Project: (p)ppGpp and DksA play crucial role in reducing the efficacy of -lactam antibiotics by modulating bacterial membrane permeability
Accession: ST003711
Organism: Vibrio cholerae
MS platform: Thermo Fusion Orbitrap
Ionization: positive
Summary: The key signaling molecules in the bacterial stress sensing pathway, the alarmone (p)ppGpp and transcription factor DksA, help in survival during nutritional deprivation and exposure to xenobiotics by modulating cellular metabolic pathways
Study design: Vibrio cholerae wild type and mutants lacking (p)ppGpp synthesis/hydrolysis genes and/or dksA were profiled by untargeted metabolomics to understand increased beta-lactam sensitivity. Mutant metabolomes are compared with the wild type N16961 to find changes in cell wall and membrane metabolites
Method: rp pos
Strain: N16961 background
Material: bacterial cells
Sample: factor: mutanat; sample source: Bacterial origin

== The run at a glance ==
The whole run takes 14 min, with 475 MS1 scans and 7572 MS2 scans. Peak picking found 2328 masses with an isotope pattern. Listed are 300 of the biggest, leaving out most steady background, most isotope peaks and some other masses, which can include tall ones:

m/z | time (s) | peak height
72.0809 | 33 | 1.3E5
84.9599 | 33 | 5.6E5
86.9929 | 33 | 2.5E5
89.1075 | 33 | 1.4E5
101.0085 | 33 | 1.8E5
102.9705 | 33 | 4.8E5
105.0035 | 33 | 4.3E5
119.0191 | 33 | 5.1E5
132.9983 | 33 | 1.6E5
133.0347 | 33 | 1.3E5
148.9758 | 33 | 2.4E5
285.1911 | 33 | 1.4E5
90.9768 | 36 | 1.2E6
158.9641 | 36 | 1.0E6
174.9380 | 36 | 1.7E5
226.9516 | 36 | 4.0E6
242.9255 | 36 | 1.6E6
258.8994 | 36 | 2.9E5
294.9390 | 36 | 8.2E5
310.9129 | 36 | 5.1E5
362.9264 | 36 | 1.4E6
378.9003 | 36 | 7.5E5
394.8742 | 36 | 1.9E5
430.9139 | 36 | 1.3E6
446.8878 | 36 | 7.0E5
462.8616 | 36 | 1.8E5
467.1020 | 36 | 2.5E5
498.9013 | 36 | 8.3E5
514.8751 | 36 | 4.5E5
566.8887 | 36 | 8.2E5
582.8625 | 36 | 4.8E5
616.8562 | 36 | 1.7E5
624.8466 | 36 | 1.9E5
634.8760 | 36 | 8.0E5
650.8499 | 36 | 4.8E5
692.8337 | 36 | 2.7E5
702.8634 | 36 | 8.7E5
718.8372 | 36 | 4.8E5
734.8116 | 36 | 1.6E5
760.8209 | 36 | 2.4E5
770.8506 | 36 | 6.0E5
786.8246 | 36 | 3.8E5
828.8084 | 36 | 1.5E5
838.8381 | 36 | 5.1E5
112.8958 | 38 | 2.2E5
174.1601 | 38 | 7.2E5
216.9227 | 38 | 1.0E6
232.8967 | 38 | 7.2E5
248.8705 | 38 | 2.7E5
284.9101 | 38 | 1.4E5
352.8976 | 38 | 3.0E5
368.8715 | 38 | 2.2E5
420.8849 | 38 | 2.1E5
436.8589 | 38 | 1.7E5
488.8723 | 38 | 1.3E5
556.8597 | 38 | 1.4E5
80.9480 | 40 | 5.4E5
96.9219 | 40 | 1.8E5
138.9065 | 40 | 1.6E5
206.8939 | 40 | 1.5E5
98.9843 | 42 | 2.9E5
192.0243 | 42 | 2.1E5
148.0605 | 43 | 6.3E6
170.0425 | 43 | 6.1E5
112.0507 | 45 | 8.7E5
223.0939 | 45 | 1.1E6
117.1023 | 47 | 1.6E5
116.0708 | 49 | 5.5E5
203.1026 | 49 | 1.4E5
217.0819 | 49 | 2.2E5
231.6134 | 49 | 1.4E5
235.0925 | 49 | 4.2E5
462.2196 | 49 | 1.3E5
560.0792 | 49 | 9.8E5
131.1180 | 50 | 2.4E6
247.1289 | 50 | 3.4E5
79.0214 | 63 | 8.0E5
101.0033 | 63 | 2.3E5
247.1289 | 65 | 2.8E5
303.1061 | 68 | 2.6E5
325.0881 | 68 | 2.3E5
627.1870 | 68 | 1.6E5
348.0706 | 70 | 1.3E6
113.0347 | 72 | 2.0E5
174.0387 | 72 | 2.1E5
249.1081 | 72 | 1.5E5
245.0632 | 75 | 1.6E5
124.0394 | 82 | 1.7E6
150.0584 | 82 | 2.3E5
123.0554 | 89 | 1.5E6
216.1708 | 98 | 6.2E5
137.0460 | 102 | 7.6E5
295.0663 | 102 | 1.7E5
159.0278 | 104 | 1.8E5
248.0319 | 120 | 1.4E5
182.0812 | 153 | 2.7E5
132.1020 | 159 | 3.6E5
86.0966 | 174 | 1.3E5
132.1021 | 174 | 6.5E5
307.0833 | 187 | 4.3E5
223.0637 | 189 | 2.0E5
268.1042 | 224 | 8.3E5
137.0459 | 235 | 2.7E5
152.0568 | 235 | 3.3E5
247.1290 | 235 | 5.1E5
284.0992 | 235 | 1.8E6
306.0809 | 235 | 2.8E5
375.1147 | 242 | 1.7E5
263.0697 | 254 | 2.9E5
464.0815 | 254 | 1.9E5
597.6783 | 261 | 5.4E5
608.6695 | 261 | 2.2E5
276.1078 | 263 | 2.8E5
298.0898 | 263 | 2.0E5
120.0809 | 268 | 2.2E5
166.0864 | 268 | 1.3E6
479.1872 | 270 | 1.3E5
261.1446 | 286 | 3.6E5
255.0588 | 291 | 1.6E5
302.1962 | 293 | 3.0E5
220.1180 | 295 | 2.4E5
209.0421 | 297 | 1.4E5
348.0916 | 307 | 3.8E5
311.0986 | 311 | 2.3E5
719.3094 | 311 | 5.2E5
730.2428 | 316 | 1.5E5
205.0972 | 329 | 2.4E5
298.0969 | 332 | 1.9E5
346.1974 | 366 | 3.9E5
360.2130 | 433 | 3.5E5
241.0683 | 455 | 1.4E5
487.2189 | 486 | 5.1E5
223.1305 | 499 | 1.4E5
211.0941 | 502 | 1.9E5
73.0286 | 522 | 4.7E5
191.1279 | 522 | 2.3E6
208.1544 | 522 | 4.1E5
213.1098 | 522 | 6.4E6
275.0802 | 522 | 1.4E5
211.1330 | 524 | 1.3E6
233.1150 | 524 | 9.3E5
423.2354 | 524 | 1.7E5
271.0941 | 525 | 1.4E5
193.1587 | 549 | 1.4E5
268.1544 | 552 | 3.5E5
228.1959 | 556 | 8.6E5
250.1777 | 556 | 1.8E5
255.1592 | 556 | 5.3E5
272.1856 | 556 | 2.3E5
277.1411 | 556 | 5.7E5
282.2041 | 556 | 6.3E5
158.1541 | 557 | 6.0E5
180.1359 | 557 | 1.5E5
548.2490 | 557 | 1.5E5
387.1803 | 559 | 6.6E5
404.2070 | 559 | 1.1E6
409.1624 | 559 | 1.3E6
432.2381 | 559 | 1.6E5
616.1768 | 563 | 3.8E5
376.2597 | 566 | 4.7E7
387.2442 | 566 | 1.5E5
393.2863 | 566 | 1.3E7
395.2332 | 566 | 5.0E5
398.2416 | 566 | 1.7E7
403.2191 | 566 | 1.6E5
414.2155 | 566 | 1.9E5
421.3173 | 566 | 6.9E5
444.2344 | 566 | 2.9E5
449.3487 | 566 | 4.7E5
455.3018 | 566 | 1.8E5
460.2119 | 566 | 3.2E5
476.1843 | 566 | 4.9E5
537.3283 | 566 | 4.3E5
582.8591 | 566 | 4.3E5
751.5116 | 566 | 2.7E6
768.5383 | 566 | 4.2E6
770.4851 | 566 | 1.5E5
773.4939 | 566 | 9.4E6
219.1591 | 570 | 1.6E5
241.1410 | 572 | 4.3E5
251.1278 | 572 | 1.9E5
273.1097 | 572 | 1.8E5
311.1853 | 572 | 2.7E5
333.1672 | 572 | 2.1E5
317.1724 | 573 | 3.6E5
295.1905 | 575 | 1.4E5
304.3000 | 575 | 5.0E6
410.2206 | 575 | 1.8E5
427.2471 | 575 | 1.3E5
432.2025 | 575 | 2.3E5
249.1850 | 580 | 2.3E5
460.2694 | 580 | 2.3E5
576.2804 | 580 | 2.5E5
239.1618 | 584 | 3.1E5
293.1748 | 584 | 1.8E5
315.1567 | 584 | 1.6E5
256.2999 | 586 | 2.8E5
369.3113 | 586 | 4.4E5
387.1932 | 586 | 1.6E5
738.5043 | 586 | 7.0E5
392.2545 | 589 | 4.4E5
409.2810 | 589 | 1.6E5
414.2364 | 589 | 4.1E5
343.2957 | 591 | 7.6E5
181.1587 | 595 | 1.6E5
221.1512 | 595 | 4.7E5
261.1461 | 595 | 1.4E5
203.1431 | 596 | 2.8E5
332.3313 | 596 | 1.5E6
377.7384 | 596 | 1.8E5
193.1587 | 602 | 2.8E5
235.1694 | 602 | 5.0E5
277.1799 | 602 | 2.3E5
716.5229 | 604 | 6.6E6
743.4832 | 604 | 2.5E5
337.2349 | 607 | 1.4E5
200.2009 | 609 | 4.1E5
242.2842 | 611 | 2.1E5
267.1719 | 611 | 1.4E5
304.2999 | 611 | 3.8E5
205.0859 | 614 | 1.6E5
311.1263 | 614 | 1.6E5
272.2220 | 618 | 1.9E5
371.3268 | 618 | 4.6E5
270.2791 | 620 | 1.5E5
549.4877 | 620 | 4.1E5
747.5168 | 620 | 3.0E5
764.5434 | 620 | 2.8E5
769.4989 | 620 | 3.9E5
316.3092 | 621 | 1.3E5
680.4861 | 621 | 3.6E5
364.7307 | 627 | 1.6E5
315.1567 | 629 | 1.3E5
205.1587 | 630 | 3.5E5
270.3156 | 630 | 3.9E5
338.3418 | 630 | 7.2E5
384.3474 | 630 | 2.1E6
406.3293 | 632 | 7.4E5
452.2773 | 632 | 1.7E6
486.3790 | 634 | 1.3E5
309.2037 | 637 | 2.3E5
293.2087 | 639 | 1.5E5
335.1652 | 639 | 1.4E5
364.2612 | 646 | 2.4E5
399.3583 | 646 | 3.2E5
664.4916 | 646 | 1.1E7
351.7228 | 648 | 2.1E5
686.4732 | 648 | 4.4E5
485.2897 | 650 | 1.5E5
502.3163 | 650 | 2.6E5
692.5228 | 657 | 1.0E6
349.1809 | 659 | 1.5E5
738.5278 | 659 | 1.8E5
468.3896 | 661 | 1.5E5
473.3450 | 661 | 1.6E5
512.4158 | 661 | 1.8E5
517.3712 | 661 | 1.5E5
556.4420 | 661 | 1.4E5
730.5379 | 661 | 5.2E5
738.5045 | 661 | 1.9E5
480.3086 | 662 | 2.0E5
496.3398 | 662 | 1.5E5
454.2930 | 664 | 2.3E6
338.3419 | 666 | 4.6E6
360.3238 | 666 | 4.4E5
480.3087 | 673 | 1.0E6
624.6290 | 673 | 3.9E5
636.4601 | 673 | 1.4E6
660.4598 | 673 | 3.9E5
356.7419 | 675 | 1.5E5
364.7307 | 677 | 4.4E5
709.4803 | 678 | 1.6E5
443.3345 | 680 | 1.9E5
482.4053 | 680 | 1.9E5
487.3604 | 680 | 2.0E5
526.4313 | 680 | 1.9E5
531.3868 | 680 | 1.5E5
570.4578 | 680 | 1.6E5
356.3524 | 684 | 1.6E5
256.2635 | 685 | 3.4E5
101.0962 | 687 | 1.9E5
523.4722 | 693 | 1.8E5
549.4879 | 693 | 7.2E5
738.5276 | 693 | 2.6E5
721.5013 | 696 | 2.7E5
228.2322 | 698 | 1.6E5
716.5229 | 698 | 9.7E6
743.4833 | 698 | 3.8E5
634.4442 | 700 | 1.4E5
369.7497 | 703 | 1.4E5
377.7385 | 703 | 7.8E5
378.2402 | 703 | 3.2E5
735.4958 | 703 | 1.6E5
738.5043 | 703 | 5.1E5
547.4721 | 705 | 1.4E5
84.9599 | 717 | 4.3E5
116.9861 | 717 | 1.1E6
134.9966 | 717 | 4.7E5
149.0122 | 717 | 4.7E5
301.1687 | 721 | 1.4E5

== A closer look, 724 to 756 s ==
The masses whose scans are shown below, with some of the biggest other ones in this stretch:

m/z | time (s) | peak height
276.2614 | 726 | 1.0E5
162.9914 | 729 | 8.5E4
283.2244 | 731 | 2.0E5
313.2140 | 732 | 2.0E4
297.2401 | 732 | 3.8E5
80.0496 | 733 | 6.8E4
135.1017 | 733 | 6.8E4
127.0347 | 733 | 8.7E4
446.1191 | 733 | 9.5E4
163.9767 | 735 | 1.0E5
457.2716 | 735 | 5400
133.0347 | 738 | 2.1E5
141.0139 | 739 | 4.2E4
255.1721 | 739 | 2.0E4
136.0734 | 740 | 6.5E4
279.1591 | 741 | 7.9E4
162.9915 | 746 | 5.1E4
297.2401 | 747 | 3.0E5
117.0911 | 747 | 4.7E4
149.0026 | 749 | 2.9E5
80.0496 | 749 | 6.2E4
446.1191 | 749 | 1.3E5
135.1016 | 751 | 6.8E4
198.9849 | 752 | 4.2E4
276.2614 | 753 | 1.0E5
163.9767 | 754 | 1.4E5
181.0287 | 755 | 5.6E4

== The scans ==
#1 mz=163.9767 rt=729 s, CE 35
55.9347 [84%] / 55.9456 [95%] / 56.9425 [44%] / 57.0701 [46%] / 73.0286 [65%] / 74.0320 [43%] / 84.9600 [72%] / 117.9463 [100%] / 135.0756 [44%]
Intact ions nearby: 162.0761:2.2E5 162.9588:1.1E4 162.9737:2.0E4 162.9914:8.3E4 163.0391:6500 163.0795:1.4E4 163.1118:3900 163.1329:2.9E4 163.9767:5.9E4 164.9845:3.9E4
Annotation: Reads as inorganic or metal-containing ion.

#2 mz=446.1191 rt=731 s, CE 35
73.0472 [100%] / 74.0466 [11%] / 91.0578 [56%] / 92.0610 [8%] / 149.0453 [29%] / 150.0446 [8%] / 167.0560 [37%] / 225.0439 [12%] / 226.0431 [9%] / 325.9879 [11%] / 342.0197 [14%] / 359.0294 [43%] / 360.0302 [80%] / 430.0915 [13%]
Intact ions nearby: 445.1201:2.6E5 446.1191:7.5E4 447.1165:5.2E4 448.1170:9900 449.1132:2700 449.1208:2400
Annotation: Reads as siloxane background ion.

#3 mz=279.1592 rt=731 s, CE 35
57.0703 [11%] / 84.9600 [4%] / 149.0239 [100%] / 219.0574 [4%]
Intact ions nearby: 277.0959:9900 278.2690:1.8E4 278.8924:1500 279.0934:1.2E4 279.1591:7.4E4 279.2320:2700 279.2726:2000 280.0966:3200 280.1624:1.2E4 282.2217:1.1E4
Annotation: [M+H]+ of C16H22O4; probably Dibutyl phthalate, CCCCOC(=O)c1ccccc1C(=O)OCCCC or a near isomer. Class: Benzene and substituted derivatives.
Peaks: 57.0703 C4H9+; 149.0239 C8H5O3+

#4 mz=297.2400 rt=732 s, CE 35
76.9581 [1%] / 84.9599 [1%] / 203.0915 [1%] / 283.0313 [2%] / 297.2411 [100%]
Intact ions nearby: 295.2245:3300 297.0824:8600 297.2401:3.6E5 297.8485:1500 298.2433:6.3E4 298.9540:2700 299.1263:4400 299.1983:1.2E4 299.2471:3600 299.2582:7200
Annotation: Reads as siloxane background ion. A better scan would help confirm this.

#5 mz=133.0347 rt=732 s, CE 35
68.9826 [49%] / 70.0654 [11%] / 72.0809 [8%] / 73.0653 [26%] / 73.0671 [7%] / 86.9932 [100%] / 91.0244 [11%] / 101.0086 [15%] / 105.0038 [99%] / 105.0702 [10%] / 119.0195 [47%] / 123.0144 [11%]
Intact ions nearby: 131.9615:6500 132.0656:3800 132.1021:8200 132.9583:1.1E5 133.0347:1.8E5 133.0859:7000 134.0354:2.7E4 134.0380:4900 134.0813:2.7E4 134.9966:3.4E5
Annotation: Probably not a sample metabolite as such: magnesium adduct ion, MgC3H9O4+.

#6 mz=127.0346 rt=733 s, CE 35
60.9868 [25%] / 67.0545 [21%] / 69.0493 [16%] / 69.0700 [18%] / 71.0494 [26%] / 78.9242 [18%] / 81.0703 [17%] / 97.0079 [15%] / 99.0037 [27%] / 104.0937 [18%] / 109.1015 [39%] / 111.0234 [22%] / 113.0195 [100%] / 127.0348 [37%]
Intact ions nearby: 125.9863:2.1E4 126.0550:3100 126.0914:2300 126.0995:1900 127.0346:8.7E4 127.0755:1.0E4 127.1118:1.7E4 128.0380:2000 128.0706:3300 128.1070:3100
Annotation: Neutral losses: C2H4 to 99.0037. Small ions: 67.0545 C5H7+.

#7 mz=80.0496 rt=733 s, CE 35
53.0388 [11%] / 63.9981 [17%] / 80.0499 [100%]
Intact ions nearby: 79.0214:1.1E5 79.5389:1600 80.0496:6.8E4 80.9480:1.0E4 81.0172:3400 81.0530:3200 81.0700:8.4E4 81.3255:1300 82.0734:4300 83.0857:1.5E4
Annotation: Ion formula probably C5H6N+.

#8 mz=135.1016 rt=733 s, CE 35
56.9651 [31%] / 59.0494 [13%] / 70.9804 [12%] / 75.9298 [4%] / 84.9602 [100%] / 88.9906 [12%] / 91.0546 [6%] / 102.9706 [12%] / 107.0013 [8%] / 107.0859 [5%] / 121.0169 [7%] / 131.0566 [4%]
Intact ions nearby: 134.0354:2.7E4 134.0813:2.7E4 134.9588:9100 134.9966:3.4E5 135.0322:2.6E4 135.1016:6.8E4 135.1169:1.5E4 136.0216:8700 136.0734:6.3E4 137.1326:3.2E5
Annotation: Ion formula probably C6H15O3+. Much of the strong signal is not assigned to this ion. The spectrum may be mixed.

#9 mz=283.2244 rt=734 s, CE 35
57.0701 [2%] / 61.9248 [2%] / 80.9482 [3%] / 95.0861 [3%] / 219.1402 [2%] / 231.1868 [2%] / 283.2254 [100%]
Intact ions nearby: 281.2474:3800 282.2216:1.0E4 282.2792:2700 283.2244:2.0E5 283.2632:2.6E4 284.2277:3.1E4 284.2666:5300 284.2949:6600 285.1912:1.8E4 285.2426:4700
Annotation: The ion is C15H32NaO3+. Another ion of the same compound would help confirm this.

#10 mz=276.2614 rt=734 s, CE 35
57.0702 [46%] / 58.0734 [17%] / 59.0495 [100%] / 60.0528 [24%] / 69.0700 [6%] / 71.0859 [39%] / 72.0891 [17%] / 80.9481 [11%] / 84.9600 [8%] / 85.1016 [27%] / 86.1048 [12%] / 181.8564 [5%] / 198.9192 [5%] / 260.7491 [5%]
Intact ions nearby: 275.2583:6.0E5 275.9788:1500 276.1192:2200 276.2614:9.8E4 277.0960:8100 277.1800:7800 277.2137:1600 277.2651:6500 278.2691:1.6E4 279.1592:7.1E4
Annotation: Likely formula C16H34O3 ([M+H]+, ion C16H35O3+). The selected precursor is its M+1 isotope peak.

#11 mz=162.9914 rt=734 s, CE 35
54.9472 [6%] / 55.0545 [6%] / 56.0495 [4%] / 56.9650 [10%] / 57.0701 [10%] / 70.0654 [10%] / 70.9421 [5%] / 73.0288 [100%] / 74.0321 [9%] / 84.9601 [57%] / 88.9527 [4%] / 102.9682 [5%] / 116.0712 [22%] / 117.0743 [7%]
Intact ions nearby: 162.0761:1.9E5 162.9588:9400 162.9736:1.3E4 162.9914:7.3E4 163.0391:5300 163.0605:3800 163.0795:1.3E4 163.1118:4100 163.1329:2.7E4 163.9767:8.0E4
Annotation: Not annotated. The spectrum may be mixed.

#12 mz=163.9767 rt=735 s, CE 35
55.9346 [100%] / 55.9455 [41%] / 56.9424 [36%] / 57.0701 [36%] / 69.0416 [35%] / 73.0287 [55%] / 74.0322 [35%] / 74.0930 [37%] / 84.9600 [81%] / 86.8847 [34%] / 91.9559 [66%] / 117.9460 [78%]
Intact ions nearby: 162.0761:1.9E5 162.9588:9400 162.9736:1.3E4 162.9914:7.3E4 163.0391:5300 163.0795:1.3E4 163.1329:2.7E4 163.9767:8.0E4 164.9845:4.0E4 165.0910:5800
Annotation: Probably not a sample metabolite as such: iron adduct ion, FeC3H8O4+.

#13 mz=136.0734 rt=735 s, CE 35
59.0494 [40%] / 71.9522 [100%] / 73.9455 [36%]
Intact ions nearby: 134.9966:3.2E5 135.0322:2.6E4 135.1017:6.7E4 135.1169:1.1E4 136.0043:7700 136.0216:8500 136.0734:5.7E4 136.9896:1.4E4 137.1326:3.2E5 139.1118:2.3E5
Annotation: The ion is C6H11NNaO+. Another ion of the same compound would help confirm this.

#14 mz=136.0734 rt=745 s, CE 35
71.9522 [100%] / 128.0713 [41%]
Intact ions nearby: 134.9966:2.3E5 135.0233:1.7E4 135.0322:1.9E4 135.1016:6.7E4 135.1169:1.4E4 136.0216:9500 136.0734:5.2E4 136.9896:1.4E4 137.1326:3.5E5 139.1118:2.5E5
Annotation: The ion is C6H11NNaO+. Another ion of the same compound would help confirm this.

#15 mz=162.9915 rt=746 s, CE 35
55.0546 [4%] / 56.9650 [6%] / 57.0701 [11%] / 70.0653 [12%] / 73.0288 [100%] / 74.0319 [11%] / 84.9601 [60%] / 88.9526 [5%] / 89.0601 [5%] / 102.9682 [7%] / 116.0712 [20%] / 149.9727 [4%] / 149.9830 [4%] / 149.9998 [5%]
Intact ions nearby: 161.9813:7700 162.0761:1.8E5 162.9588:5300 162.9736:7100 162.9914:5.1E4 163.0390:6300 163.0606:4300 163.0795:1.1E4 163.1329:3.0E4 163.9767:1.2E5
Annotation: No confident match or formula. The spectrum may be mixed.

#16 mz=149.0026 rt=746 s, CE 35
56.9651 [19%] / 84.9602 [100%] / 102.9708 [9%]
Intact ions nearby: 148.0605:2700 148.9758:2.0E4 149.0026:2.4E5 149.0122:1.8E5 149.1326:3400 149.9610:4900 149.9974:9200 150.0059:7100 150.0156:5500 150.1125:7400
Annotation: Probably not a sample metabolite as such: calcium adduct ion, CaC5H5N2O+.

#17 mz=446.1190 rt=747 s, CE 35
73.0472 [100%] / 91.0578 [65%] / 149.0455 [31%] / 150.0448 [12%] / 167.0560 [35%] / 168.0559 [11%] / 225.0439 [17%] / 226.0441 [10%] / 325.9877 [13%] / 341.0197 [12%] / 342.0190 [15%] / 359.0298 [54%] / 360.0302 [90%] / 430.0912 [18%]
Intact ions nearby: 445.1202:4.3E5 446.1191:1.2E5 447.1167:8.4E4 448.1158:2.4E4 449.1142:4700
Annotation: Reads as siloxane background ion.

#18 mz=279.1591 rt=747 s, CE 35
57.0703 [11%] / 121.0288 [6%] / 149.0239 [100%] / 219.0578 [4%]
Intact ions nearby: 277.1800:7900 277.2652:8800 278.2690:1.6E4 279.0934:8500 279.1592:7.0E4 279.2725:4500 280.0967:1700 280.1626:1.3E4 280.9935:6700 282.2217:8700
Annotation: [M+H]+ of C16H22O4; probably Dibutyl phthalate, CCCCOC(=O)c1ccccc1C(=O)OCCCC or a near isomer. Class: Benzene and substituted derivatives.
Peaks: 57.0703 C4H9+; 121.0288 C7H5O2+; 149.0239 C8H5O3+

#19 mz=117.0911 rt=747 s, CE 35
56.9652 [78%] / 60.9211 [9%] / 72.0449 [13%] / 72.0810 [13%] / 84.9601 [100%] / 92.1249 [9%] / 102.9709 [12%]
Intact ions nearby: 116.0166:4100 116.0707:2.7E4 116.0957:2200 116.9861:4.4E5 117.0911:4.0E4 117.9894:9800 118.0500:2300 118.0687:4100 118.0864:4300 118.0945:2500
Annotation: Likely formula C6H12O2 ([M+H]+, ion C6H13O2+). Much of the strong signal is not assigned to this ion. The spectrum may be mixed.

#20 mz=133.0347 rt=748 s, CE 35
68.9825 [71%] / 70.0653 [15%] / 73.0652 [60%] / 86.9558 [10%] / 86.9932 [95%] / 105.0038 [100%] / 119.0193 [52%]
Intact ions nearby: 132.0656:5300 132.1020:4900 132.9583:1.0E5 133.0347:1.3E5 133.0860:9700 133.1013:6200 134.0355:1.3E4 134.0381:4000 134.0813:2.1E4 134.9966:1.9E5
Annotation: Probably not a sample metabolite as such: magnesium adduct ion, MgC3H9O4+.

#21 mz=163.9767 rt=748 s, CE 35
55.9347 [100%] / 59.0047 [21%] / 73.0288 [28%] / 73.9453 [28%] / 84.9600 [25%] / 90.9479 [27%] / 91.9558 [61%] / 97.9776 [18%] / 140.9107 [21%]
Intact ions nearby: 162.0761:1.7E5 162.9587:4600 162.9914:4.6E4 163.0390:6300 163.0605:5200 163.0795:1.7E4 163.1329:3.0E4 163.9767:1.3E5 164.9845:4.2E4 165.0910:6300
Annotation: Reads as inorganic or metal-containing ion.

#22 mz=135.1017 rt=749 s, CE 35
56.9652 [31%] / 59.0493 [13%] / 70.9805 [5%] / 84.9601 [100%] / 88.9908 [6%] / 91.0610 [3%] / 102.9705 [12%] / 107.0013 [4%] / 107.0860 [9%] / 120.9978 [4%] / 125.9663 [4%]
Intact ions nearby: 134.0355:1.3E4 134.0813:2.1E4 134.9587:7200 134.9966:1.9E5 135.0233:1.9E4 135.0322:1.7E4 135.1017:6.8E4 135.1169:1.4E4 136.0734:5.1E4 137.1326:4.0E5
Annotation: Ion formula probably C6H15O3+. Much of the strong signal is not assigned to this ion. The spectrum may be mixed.

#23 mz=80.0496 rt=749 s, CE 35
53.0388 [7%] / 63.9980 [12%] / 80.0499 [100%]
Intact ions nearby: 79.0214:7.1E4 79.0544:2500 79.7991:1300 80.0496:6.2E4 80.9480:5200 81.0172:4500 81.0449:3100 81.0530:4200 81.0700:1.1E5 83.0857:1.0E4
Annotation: Ion formula probably C5H6N+.

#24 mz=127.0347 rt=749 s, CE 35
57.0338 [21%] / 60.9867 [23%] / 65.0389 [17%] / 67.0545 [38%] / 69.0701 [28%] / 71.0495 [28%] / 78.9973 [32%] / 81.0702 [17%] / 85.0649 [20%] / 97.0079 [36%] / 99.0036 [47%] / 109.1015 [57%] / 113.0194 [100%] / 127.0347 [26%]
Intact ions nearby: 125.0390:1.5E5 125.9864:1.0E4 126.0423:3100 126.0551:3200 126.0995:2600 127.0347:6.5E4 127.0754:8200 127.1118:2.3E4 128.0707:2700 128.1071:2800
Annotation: Neutral losses: C2H4 to 99.0036. Small ions: 67.0545 C5H7+, 65.0389 C5H5+.

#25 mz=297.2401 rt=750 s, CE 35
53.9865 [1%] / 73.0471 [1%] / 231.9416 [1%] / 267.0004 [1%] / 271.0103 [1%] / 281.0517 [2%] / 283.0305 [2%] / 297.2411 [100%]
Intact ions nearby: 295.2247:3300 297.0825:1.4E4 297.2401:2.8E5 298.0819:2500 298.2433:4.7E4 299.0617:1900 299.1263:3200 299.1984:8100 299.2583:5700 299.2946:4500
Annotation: The ion is C16H34NaO3+. Another ion of the same compound would help confirm this.

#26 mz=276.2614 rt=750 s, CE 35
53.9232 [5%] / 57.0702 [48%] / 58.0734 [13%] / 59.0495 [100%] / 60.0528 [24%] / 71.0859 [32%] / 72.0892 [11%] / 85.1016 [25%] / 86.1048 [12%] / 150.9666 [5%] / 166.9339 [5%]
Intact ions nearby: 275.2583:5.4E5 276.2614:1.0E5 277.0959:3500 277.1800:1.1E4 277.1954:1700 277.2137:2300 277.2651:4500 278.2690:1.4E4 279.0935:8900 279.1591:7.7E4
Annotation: Likely formula C16H34O3 ([M+H]+, ion C16H35O3+). The selected precursor is its M+1 isotope peak.

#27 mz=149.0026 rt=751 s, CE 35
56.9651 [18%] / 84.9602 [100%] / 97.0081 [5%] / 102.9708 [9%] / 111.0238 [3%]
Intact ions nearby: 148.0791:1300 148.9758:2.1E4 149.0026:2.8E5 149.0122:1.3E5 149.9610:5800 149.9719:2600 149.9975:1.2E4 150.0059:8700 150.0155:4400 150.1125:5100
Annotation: Probably not a sample metabolite as such: calcium adduct ion, CaC5H5N2O+.

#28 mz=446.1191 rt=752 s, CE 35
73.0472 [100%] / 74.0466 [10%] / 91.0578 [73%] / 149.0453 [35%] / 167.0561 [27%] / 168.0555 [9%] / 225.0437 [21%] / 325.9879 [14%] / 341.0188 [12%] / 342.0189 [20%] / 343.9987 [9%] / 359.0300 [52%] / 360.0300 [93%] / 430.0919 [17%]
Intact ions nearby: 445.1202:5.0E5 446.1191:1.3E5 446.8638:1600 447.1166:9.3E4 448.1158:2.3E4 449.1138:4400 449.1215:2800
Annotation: Reads as siloxane background ion.

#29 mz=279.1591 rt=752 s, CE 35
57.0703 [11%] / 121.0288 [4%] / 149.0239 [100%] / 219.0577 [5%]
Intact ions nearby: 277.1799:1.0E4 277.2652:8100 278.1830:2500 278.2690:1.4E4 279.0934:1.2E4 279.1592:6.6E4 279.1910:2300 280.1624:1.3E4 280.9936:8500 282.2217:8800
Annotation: [M+H]+ of C16H22O4; probably Dibutyl phthalate, CCCCOC(=O)c1ccccc1C(=O)OCCCC or a near isomer. Class: Benzene and substituted derivatives.
Peaks: 57.0703 C4H9+; 149.0239 C8H5O3+

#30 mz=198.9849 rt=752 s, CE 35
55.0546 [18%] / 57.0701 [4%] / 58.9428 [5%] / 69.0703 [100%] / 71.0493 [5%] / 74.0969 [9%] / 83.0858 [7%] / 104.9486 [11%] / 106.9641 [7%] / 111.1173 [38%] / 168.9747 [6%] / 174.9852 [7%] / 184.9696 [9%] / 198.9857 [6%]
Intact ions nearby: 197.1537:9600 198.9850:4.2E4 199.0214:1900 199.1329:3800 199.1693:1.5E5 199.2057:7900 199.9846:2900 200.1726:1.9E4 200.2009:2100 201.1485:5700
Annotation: Not annotated. The spectrum may be mixed.

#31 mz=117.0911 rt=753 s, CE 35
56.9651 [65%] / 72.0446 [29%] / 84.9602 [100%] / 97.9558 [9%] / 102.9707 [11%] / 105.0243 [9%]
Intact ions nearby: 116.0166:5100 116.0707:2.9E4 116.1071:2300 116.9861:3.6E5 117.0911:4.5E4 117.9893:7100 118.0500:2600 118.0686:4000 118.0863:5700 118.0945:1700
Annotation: Likely formula C6H12O2 ([M+H]+, ion C6H13O2+). Much of the strong signal is not assigned to this ion. The spectrum may be mixed.

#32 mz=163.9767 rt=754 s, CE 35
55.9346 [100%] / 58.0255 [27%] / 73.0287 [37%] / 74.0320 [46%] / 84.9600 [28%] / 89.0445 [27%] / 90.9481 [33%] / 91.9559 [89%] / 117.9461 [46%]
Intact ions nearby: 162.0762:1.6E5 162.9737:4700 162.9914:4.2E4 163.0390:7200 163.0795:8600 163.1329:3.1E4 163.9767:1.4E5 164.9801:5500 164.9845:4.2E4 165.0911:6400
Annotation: Reads as inorganic or metal-containing ion.

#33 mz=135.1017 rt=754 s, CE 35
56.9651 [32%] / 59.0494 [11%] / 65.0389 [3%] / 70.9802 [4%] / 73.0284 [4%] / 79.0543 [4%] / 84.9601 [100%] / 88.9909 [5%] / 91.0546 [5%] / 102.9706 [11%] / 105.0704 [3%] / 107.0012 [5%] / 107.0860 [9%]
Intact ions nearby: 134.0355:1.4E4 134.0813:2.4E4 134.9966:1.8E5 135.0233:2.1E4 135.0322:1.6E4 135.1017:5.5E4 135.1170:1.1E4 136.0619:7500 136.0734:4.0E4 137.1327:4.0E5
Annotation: Ion formula probably C6H15O3+. Much of the strong signal is not assigned to this ion. The spectrum may be mixed.

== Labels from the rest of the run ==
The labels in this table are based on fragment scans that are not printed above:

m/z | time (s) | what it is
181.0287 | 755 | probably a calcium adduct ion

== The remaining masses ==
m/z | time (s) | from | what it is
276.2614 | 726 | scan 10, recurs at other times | perhaps an isotope peak of C16H35O3+ (perhaps background, or a peak's tail)
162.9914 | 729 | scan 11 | unknown
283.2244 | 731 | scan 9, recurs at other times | probably C15H32NaO3+ (perhaps background, or a peak's tail)
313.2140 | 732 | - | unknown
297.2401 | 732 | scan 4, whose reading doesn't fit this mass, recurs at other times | unknown (perhaps background, or a peak's tail)
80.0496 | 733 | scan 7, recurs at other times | tentatively C5H6N+ (perhaps background, or a peak's tail)
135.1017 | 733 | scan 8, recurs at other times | tentatively C6H15O3+ (the spectrum may be mixed) (perhaps background, or a peak's tail)
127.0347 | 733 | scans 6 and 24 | unknown
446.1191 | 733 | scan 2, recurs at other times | probably a siloxane background ion (perhaps background, or a peak's tail)
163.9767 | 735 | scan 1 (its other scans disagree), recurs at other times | probably an inorganic or metal-containing ion (perhaps background, or a peak's tail)
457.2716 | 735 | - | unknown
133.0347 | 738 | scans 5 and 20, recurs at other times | probably a magnesium adduct ion (perhaps background, or a peak's tail)
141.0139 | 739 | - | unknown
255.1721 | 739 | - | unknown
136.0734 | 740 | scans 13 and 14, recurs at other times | probably C6H11NNaO+ (perhaps background, or a peak's tail)
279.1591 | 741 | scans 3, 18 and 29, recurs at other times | likely Dibutyl phthalate or an isomer, C16H22O4 [M+H]+, usually a lab contaminant (perhaps background, or a peak's tail)
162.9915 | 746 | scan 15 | unknown
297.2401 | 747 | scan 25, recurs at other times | probably C16H34NaO3+ (perhaps background, or a peak's tail)
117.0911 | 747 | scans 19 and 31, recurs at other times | probably C6H12O2 [M+H]+ (the spectrum may be mixed) (perhaps background, or a peak's tail)
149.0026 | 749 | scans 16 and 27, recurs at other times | probably a calcium adduct ion (perhaps background, or a peak's tail)
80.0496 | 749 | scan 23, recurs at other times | tentatively C5H6N+ (perhaps background, or a peak's tail)
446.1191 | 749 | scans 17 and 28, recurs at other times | probably a siloxane background ion (perhaps background, or a peak's tail)
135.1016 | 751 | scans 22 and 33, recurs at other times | tentatively C6H15O3+ (the spectrum may be mixed) (perhaps background, or a peak's tail)
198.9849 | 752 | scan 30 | unknown
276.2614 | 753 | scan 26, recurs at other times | perhaps an isotope peak of C16H35O3+ (perhaps background, or a peak's tail)
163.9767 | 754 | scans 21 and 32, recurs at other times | probably an inorganic or metal-containing ion (perhaps background, or a peak's tail)